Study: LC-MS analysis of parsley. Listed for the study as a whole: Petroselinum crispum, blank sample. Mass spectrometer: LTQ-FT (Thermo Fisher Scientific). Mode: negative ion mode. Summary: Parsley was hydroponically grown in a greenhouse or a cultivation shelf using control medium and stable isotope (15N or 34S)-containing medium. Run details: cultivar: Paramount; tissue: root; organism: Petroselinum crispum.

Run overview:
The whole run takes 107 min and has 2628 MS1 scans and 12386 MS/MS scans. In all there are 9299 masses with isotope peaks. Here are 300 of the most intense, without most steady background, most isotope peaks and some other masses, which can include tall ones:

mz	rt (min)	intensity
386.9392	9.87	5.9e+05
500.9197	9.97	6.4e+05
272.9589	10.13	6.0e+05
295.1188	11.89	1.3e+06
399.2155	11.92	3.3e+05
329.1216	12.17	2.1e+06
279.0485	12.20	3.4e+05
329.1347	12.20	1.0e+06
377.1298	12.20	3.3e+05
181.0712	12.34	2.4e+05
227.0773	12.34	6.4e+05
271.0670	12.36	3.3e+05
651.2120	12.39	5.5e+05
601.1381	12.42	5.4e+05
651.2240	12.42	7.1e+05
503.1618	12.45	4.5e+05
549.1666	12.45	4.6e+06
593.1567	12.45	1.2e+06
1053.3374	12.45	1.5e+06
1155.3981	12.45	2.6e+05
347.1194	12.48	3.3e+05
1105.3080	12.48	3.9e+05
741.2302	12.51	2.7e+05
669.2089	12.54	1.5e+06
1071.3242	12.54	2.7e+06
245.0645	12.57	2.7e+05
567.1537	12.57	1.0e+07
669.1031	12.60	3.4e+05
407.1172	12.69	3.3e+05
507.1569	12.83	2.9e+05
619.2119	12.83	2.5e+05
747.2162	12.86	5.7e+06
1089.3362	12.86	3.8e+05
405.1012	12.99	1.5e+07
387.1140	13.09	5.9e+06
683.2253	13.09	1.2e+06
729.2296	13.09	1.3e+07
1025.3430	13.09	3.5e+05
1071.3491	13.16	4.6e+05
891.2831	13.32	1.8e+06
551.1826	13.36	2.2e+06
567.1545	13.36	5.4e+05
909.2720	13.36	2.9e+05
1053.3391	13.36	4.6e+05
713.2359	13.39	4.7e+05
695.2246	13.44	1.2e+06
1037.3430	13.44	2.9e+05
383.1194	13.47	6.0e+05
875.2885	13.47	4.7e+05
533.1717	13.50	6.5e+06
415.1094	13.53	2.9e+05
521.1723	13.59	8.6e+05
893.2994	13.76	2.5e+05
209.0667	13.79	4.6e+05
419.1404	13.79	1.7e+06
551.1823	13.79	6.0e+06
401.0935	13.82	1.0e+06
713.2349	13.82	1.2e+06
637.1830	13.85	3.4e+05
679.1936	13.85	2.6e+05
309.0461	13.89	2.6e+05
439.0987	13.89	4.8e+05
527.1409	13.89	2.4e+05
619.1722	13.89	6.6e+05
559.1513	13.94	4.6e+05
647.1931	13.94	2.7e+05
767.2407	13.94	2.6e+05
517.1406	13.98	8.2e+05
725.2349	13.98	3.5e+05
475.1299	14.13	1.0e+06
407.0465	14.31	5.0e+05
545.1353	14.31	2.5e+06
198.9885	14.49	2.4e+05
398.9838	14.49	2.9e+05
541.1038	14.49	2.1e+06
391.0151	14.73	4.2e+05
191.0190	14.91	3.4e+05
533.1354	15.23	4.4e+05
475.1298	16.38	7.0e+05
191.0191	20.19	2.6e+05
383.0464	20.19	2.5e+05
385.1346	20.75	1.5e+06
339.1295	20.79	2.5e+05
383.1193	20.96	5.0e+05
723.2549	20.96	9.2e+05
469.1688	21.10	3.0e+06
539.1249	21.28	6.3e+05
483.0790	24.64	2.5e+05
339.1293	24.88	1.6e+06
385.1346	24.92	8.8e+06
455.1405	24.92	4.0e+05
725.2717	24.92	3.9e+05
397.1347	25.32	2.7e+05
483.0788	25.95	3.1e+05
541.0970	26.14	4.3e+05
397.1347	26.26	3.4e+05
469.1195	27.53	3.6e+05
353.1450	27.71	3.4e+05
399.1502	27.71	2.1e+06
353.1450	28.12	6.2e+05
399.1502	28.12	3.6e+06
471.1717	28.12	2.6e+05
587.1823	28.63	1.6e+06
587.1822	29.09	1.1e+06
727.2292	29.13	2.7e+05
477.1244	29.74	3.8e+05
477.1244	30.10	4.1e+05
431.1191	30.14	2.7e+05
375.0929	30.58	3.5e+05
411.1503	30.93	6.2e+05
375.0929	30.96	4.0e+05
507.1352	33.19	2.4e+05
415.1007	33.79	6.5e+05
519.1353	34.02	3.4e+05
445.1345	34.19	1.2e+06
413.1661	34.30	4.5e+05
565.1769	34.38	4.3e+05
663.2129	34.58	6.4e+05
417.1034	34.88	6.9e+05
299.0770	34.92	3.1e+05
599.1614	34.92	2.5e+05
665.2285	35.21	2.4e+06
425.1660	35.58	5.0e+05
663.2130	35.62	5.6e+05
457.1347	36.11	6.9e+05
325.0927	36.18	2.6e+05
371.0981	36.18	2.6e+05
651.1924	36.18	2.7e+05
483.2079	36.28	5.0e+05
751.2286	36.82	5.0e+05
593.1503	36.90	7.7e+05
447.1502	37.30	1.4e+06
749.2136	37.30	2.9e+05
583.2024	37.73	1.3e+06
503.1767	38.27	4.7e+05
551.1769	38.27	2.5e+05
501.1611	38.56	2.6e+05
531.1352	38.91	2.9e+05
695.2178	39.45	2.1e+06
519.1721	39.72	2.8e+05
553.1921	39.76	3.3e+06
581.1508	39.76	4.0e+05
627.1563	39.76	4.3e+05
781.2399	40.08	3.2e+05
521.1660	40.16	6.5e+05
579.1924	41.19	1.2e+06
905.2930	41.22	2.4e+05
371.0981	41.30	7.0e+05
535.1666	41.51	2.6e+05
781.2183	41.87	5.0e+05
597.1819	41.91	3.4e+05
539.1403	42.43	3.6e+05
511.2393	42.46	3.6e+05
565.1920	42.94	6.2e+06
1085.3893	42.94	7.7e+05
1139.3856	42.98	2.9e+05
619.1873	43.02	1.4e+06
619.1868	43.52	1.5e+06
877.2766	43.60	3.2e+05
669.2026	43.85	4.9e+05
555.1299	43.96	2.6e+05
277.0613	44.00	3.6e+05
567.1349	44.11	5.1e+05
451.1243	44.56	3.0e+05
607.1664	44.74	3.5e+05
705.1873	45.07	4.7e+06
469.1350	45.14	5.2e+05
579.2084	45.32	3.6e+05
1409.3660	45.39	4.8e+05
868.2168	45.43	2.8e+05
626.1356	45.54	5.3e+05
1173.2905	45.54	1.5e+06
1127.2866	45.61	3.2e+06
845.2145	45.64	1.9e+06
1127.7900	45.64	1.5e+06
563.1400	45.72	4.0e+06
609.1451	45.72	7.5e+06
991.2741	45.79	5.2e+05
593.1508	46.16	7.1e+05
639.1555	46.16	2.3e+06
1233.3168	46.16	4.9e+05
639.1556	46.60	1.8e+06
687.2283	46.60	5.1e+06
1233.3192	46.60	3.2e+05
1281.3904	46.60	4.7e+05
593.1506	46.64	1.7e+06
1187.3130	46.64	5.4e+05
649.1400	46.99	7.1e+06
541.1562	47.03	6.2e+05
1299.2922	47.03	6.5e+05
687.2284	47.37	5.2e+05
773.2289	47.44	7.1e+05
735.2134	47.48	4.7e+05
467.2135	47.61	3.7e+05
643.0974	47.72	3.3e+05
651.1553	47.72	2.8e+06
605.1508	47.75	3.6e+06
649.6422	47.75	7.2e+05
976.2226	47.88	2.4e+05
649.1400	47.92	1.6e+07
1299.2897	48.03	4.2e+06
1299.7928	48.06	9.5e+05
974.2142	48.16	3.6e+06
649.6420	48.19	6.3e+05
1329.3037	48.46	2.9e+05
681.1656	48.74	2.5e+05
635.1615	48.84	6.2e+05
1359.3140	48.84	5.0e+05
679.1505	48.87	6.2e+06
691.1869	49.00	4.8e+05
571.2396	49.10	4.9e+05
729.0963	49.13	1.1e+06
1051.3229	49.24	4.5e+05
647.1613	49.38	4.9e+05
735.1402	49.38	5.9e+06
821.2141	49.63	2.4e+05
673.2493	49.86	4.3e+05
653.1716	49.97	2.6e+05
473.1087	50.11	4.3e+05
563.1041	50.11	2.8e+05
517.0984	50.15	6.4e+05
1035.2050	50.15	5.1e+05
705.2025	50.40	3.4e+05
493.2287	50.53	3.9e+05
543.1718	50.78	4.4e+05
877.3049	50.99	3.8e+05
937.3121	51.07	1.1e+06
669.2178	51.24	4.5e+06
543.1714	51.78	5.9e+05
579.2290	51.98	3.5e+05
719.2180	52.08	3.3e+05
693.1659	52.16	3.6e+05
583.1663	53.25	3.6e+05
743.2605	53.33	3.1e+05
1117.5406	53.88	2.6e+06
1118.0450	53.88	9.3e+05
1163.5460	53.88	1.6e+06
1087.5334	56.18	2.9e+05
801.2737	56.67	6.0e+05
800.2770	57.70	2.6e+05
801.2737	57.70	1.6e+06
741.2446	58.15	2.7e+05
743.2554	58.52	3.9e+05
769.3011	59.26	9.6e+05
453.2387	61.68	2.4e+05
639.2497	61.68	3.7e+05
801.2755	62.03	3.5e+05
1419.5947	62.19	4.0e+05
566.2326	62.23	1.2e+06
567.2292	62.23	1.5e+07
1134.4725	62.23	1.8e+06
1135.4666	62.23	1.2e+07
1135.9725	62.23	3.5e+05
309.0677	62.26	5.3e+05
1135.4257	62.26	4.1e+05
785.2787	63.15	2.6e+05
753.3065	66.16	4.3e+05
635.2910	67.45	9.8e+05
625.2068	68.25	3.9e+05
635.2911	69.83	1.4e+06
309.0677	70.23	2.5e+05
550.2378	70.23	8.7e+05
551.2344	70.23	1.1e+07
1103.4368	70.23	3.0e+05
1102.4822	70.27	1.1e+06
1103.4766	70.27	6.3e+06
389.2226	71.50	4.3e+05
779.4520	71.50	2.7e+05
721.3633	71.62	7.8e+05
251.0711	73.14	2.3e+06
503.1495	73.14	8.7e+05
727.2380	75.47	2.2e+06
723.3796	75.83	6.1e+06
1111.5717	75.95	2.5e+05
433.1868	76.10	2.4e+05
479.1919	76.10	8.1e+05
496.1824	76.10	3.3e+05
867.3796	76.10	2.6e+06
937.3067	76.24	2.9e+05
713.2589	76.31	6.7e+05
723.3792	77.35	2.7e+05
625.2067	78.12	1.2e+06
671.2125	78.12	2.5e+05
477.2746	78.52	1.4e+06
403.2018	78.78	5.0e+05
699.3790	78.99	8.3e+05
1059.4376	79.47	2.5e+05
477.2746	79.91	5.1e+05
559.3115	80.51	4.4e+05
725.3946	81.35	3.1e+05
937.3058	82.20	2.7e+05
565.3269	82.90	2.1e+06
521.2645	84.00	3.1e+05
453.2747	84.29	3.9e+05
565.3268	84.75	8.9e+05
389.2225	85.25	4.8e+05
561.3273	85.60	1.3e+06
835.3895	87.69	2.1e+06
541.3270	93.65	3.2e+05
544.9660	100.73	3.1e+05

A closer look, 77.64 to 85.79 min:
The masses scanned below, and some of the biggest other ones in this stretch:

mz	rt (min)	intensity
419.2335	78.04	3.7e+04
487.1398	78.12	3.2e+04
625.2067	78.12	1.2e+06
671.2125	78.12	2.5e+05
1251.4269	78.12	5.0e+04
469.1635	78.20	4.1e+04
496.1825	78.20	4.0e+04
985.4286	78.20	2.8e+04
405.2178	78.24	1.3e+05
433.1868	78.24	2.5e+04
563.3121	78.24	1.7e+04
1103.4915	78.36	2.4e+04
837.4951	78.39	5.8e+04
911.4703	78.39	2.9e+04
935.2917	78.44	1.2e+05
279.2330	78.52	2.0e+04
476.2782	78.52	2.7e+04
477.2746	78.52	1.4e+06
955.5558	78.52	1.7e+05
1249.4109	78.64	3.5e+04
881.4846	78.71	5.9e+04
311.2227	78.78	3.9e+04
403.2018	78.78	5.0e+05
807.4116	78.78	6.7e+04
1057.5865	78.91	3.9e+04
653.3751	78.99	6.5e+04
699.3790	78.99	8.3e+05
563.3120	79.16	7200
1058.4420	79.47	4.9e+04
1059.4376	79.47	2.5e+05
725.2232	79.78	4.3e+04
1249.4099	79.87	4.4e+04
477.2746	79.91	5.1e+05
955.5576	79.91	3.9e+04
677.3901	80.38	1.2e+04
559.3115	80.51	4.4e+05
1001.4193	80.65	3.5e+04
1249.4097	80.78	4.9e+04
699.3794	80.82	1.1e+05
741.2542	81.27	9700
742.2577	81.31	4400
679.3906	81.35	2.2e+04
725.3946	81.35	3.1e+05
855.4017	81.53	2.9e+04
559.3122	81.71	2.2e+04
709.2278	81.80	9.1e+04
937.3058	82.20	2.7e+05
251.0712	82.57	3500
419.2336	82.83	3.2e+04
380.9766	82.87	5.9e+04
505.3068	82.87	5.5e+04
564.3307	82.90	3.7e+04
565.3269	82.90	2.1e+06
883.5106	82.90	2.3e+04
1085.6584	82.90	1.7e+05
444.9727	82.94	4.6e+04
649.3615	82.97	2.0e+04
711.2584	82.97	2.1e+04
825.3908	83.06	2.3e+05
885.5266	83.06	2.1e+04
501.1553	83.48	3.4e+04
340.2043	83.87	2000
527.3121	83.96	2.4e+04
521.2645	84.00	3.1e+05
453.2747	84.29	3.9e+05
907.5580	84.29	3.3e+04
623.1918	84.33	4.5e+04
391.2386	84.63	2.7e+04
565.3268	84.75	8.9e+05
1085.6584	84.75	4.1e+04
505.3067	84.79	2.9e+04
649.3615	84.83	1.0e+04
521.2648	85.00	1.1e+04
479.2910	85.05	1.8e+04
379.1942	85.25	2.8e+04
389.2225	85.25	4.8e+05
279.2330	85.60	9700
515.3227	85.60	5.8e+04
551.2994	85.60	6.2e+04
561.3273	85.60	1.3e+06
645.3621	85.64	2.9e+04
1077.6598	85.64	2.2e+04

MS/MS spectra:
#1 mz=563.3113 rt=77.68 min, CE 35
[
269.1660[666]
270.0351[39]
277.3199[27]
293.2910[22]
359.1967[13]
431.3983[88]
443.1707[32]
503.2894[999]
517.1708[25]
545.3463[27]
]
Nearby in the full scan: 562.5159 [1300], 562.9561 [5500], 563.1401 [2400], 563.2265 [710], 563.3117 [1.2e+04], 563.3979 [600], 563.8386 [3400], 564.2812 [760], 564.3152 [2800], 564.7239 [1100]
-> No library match. Ranked ion formulas (unconfirmed): C33H43N2O6- 0.11. Losses from the precursor: C2H4O2 to 503.2894. The spectrum may be mixed.

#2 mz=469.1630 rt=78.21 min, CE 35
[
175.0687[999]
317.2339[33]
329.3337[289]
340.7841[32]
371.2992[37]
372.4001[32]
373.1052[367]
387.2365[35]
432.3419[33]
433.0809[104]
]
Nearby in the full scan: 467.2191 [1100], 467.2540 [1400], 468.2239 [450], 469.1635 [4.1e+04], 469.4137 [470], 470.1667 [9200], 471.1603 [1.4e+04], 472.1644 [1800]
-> Best ion formula, uncertain: C23H30ClO8-. Another ion of the same compound would help confirm this. Some main peaks are unassigned, so the spectrum may be mixed.

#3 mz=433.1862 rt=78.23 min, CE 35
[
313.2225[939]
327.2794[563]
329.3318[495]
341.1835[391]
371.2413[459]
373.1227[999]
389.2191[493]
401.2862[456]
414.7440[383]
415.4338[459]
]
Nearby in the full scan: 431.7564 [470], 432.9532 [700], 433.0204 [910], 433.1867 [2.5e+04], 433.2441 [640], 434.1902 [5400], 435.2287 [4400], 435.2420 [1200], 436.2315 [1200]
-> Best ion formula, uncertain: C23H29O8-. This scan alone may not settle the call. Some main peaks are unassigned, so the spectrum may be mixed.

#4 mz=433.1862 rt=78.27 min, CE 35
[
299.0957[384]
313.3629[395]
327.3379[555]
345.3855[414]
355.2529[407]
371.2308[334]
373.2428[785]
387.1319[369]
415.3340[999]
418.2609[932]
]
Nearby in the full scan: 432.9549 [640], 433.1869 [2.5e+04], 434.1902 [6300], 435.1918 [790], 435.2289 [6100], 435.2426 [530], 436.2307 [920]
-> Best ion formula, uncertain: C23H29O8-. Some main peaks are unassigned, so the spectrum may be mixed.

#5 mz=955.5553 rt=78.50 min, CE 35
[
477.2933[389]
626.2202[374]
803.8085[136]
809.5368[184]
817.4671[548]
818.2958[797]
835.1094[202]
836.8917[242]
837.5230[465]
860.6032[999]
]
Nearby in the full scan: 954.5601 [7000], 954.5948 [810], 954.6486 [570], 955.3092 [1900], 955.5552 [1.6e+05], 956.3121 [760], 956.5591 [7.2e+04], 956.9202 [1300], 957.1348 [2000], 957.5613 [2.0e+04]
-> Best ion formula, uncertain: C50H84O15P-.

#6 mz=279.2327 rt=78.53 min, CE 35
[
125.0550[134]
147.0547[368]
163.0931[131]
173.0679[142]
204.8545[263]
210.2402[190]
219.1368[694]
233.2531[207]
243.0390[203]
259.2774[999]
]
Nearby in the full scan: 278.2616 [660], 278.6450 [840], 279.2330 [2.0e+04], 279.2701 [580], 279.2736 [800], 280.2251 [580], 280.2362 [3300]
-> Best ion formula, uncertain: C18H31O2-. Some main peaks are unassigned, so the spectrum may be mixed.

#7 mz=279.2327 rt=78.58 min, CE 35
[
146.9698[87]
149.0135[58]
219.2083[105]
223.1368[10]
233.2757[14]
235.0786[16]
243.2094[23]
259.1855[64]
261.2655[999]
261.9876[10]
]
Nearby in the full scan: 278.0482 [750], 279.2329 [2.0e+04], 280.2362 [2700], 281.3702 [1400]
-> Best ion formula, uncertain: C18H31O2-. Some main peaks are unassigned, so the spectrum may be mixed.

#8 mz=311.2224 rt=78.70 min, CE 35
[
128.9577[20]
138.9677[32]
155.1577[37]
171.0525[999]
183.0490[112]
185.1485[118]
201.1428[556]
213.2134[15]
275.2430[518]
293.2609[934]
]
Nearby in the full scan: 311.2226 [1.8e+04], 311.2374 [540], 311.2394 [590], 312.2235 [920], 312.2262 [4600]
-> Best ion formula, uncertain: C18H31O4-. Some main peaks are unassigned, so the spectrum may be mixed.

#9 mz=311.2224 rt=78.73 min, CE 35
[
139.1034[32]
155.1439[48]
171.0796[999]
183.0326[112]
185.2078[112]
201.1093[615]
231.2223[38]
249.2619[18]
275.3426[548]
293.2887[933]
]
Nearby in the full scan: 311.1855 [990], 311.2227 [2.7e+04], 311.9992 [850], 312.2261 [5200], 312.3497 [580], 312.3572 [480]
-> Best ion formula, uncertain: C18H31O4-. Some main peaks are unassigned, so the spectrum may be mixed.

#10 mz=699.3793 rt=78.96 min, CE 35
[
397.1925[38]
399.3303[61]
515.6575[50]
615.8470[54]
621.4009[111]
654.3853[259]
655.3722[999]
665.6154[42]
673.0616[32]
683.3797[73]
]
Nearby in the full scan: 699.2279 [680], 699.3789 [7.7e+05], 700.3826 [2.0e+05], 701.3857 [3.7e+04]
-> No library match. No confident formula.

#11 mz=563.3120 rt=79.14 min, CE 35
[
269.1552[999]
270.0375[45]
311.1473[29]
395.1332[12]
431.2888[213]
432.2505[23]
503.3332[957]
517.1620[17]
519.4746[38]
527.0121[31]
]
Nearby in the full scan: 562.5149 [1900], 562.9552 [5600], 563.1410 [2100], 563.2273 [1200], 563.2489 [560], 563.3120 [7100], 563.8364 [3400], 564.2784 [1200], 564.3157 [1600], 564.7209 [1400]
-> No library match. Ranked ion formulas (unconfirmed): C25H47N4O8S- 0.34. The spectrum may be mixed.

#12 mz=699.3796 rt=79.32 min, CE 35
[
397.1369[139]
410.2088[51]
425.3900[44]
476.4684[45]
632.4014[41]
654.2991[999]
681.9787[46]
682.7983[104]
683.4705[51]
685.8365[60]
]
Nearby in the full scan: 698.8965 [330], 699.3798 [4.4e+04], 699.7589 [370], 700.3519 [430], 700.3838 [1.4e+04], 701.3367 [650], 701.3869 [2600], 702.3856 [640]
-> Best ion formula, uncertain: C32H59O16-. Some main peaks are unassigned, so the spectrum may be mixed.

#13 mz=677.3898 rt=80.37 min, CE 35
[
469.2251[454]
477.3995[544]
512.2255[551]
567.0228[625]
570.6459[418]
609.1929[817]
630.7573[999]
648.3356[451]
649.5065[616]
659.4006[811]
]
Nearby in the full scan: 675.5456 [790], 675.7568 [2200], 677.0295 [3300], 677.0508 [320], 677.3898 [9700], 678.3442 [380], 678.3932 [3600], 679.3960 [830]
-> Best ion formula, uncertain: C37H57O11-. Some main peaks are unassigned, so the spectrum may be mixed.

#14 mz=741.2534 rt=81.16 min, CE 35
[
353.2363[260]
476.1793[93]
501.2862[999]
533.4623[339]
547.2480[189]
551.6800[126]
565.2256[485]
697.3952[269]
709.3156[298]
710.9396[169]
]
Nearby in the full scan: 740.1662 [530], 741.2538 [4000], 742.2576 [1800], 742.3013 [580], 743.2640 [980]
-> Tentatively CN(CCCn1nnc2cc(CNCC(O)c3ccc(O)c4[nH]c(=O)ccc34)ccc21)C1CCC(OC(=O)C(O)(c2cccs2)c2cccs2)CC1 (C38H42N6O6S2, [M-H]-). This scan alone may not settle the call.
Fragment ions: 501.2862: C30H37N4O3-
Structure candidates for C38H42N6O6S2 [M-H]-, most likely first: 0.68 CN(CCCn1nnc2cc(CNCC(O)c3ccc(O)c4[nH]c(=O)ccc34)ccc21)C1CCC(OC(=O)C(O)(c2cccs2)c2cccs2)CC1 | 0.32 not listed

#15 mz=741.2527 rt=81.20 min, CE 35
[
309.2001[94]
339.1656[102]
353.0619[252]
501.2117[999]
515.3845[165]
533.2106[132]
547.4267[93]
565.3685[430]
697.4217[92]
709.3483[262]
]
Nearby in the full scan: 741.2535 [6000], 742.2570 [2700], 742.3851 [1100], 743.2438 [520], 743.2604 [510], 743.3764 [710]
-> Tentatively CN(CCCn1nnc2cc(CNCC(O)c3ccc(O)c4[nH]c(=O)ccc34)ccc21)C1CCC(OC(=O)C(O)(c2cccs2)c2cccs2)CC1 (C38H42N6O6S2, [M-H]-). This scan alone may not settle the call.
Fragment ions: 309.2001: C17H29N2OS-
Structure candidates for C38H42N6O6S2 [M-H]-, most likely first: 0.68 CN(CCCn1nnc2cc(CNCC(O)c3ccc(O)c4[nH]c(=O)ccc34)ccc21)C1CCC(OC(=O)C(O)(c2cccs2)c2cccs2)CC1 | 0.32 not listed

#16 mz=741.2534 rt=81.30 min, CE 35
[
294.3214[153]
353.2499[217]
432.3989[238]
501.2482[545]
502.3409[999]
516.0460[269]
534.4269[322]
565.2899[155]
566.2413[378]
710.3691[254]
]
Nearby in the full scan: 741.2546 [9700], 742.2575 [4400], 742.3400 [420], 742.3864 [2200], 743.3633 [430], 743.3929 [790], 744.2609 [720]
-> Best ion formula, uncertain: C38H41N6O6S2-. This scan alone may not settle the call. Some main peaks are unassigned, so the spectrum may be mixed.

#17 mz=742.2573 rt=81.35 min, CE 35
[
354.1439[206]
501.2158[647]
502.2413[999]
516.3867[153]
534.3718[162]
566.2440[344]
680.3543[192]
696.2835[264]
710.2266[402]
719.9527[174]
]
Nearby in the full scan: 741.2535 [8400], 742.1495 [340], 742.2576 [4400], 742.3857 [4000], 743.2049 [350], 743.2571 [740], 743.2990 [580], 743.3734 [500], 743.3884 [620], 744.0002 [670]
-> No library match. Ranked ion formulas (unconfirmed): C44H38F2N3O4S- 0.12.

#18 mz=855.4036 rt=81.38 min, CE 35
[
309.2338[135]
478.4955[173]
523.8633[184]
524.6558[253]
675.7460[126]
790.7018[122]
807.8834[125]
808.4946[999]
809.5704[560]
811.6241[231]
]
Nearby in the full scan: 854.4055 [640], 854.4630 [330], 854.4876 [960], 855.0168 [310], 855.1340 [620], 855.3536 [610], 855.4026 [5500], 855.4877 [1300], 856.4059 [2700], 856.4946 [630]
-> Best ion formula, uncertain: C42H63O18-. This scan alone may not settle the call. Some main peaks are unassigned, so the spectrum may be mixed.

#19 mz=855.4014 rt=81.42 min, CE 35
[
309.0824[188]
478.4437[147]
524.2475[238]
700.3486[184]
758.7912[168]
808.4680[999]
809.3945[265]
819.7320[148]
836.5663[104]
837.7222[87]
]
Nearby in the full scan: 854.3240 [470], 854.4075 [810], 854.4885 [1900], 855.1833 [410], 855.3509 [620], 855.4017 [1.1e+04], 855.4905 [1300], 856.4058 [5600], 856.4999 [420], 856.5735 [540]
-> Best ion formula, uncertain: C42H63O18-. Some main peaks are unassigned, so the spectrum may be mixed.

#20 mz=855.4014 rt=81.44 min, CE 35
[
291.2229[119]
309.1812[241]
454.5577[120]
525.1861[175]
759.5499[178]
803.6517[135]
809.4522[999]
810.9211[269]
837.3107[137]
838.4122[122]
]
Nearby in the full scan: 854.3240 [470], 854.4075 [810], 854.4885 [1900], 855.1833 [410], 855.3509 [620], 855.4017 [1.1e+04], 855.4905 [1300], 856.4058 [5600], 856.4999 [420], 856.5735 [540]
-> Best ion formula, uncertain: C42H63O18-. Some main peaks are unassigned, so the spectrum may be mixed.

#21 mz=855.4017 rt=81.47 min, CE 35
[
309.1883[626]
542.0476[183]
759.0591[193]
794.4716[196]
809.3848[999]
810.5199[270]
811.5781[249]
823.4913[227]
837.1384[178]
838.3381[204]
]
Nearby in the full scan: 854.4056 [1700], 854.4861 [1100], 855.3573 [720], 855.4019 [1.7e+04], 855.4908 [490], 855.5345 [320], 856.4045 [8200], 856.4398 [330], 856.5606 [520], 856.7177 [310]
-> Best ion formula, uncertain: C42H63O18-. This scan alone may not settle the call. Some main peaks are unassigned, so the spectrum may be mixed.

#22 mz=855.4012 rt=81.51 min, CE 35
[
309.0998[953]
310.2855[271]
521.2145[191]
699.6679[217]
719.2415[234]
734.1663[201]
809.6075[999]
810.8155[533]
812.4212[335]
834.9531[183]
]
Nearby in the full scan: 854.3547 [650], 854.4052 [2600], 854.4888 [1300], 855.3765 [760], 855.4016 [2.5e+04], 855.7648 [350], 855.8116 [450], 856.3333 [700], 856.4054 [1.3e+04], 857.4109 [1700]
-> Best ion formula, uncertain: C42H63O18-. This scan alone may not settle the call. Some main peaks are unassigned, so the spectrum may be mixed.

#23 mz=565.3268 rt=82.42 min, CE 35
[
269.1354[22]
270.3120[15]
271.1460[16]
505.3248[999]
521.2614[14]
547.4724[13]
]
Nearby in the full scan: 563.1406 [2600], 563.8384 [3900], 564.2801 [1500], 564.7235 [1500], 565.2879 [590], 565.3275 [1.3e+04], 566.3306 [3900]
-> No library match. Ranked ion formulas (unconfirmed): C26H50N2O9P- 0.21.

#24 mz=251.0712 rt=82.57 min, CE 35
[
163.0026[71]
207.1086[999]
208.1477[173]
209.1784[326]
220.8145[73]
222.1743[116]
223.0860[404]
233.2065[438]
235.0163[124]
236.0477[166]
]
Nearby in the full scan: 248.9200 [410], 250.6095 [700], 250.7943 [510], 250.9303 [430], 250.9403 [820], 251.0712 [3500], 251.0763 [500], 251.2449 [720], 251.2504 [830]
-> Best ion formula, uncertain: C16H11O3-. The spectrum may be mixed.

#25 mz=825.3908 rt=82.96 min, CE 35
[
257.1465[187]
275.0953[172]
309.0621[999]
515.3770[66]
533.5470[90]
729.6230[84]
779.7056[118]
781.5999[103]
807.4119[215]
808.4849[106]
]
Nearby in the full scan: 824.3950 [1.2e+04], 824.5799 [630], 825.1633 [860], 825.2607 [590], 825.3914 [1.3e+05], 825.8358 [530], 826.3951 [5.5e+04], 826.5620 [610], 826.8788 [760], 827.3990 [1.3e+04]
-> Best ion formula, uncertain: C41H61O17-.
Fragment ions: 309.0621: C14H13O8-

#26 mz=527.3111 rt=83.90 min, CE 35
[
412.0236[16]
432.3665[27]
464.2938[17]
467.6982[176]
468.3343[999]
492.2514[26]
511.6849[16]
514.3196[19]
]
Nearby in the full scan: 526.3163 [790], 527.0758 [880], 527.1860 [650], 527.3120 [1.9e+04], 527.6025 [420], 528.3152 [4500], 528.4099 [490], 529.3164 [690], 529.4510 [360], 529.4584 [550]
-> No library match. Ranked ion formulas (unconfirmed): C22H49N4O6P2- 0.29.

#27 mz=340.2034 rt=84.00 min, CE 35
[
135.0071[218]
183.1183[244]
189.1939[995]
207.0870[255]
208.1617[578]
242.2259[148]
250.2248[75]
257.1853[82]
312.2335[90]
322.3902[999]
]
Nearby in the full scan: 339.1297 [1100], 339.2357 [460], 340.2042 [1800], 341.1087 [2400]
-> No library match. No confident formula. Losses from the precursor: H3PO4 to 242.2259, C5H8O4 to 208.1617.

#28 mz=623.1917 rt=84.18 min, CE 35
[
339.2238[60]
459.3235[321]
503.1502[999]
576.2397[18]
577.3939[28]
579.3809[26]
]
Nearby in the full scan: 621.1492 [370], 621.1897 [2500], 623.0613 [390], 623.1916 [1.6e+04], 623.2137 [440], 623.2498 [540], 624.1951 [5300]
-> Best ion formula, uncertain: C36H31O10-.
Fragment ions: 503.1502: C32H23O6- (C4H8O4 lost)

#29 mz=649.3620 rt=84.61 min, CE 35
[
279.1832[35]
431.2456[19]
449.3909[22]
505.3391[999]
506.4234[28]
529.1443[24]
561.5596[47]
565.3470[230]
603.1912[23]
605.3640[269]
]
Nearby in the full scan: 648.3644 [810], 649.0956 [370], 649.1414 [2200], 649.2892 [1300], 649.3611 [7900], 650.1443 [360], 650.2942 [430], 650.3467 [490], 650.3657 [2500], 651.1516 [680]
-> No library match. Ranked ion formulas (unconfirmed): C34H54N2O8P- 0.19.

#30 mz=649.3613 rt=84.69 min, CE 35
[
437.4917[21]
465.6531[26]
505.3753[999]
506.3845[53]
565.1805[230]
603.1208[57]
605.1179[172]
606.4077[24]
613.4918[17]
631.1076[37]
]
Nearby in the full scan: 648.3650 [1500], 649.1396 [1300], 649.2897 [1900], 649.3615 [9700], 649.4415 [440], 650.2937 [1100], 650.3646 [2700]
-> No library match. Ranked ion formulas (unconfirmed): C32H59O9P2- 0.08.

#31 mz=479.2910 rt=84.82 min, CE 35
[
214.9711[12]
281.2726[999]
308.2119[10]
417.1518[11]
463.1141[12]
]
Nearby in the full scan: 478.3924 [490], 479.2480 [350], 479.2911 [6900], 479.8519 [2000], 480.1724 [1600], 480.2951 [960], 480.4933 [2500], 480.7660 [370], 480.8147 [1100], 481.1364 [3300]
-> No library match. Ranked ion formulas (unconfirmed): C29H39N2O4- 0.58. The first would be C29H40N2O4 as [M-H]-.

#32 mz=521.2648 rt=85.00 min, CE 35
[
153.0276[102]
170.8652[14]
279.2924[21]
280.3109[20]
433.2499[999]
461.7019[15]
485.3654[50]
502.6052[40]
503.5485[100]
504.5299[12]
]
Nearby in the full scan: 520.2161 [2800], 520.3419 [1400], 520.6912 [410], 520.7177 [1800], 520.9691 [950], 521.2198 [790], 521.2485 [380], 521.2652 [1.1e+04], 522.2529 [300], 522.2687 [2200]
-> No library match. Ranked ion formulas (unconfirmed): C30H37N2O6- 0.41.

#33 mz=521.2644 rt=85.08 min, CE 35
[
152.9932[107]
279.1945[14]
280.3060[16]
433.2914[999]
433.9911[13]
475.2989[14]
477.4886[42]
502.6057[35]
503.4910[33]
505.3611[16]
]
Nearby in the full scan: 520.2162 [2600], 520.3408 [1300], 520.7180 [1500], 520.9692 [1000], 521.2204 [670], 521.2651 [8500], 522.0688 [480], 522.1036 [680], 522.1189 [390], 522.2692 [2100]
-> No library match. Ranked ion formulas (unconfirmed): C31H38FN2O2S- 0.36.

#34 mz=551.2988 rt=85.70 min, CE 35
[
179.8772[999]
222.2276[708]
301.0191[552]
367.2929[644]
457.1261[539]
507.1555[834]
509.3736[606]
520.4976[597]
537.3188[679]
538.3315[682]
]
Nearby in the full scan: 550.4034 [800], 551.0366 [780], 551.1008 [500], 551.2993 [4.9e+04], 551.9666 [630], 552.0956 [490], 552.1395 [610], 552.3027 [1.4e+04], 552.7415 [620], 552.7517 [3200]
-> Best ion formula, uncertain: C26H48O10P-. Some main peaks are unassigned, so the spectrum may be mixed.

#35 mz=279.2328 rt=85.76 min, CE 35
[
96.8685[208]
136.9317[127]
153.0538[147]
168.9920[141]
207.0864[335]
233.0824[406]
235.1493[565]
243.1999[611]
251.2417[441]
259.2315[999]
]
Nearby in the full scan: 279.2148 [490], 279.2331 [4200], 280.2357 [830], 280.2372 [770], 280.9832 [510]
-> Best ion formula, uncertain: C18H31O2-. Some main peaks are unassigned, so the spectrum may be mixed.

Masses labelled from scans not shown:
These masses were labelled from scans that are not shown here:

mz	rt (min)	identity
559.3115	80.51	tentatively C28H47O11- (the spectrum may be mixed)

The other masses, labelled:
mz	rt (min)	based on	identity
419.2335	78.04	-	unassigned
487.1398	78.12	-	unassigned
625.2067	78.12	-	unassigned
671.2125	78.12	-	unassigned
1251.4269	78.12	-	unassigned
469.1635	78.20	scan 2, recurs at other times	tentatively C23H30ClO8- (the spectrum may be mixed) (perhaps background, or a peak's tail)
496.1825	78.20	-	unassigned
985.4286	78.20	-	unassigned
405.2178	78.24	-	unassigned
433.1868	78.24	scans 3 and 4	tentatively C23H29O8- (the spectrum may be mixed)
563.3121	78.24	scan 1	unassigned
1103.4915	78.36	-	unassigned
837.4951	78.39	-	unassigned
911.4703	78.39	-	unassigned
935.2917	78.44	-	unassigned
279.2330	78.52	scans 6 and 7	tentatively C18H31O2- (the spectrum may be mixed)
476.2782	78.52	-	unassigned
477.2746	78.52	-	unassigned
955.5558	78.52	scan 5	tentatively C50H84O15P-
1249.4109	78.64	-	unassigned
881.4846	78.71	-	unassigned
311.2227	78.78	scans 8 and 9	tentatively C18H31O4- (the spectrum may be mixed)
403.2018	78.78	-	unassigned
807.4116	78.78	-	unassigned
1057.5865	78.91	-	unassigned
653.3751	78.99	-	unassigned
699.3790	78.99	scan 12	tentatively C32H59O16- (the spectrum may be mixed)
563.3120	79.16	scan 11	unassigned
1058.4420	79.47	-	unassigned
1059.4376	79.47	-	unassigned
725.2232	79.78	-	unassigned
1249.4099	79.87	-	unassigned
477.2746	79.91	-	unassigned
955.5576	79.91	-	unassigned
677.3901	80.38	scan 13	tentatively C37H57O11- (the spectrum may be mixed)
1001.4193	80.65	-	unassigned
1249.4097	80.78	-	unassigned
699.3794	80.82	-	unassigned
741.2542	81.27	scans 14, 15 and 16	tentatively CN(CCCn1nnc2cc(CNCC(O)c3ccc(O)c4[nH]c(=O)ccc34)ccc21)C1CCC(OC(=O)C(O)(c2cccs2)c2cccs2)CC1, C38H42N6O6S2 [M-H]-
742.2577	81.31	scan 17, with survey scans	probably an isotope peak of 741.2542
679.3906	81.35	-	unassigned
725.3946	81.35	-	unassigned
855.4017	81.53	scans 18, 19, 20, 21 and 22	tentatively C42H63O18- (the spectrum may be mixed)
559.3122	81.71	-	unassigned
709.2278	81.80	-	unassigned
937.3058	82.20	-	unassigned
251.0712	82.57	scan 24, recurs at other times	tentatively C16H11O3- (the spectrum may be mixed) (perhaps background, or a peak's tail)
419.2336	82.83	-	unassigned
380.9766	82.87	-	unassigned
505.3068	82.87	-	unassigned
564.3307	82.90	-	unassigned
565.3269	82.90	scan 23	unassigned
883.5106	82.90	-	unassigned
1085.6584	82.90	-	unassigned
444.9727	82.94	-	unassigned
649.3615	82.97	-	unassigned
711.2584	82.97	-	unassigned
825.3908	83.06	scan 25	tentatively C41H61O17-
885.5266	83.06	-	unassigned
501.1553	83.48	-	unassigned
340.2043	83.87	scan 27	unassigned
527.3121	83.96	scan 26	unassigned
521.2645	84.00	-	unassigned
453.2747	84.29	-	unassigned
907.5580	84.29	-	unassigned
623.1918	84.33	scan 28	tentatively C36H31O10-
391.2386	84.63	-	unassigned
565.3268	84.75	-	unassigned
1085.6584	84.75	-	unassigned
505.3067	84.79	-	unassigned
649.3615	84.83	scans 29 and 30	unassigned
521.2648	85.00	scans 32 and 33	unassigned
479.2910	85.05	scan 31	unassigned
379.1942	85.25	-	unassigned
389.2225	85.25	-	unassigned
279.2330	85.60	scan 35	tentatively C18H31O2- (the spectrum may be mixed)
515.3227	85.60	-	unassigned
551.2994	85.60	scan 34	tentatively C26H48O10P- (the spectrum may be mixed)
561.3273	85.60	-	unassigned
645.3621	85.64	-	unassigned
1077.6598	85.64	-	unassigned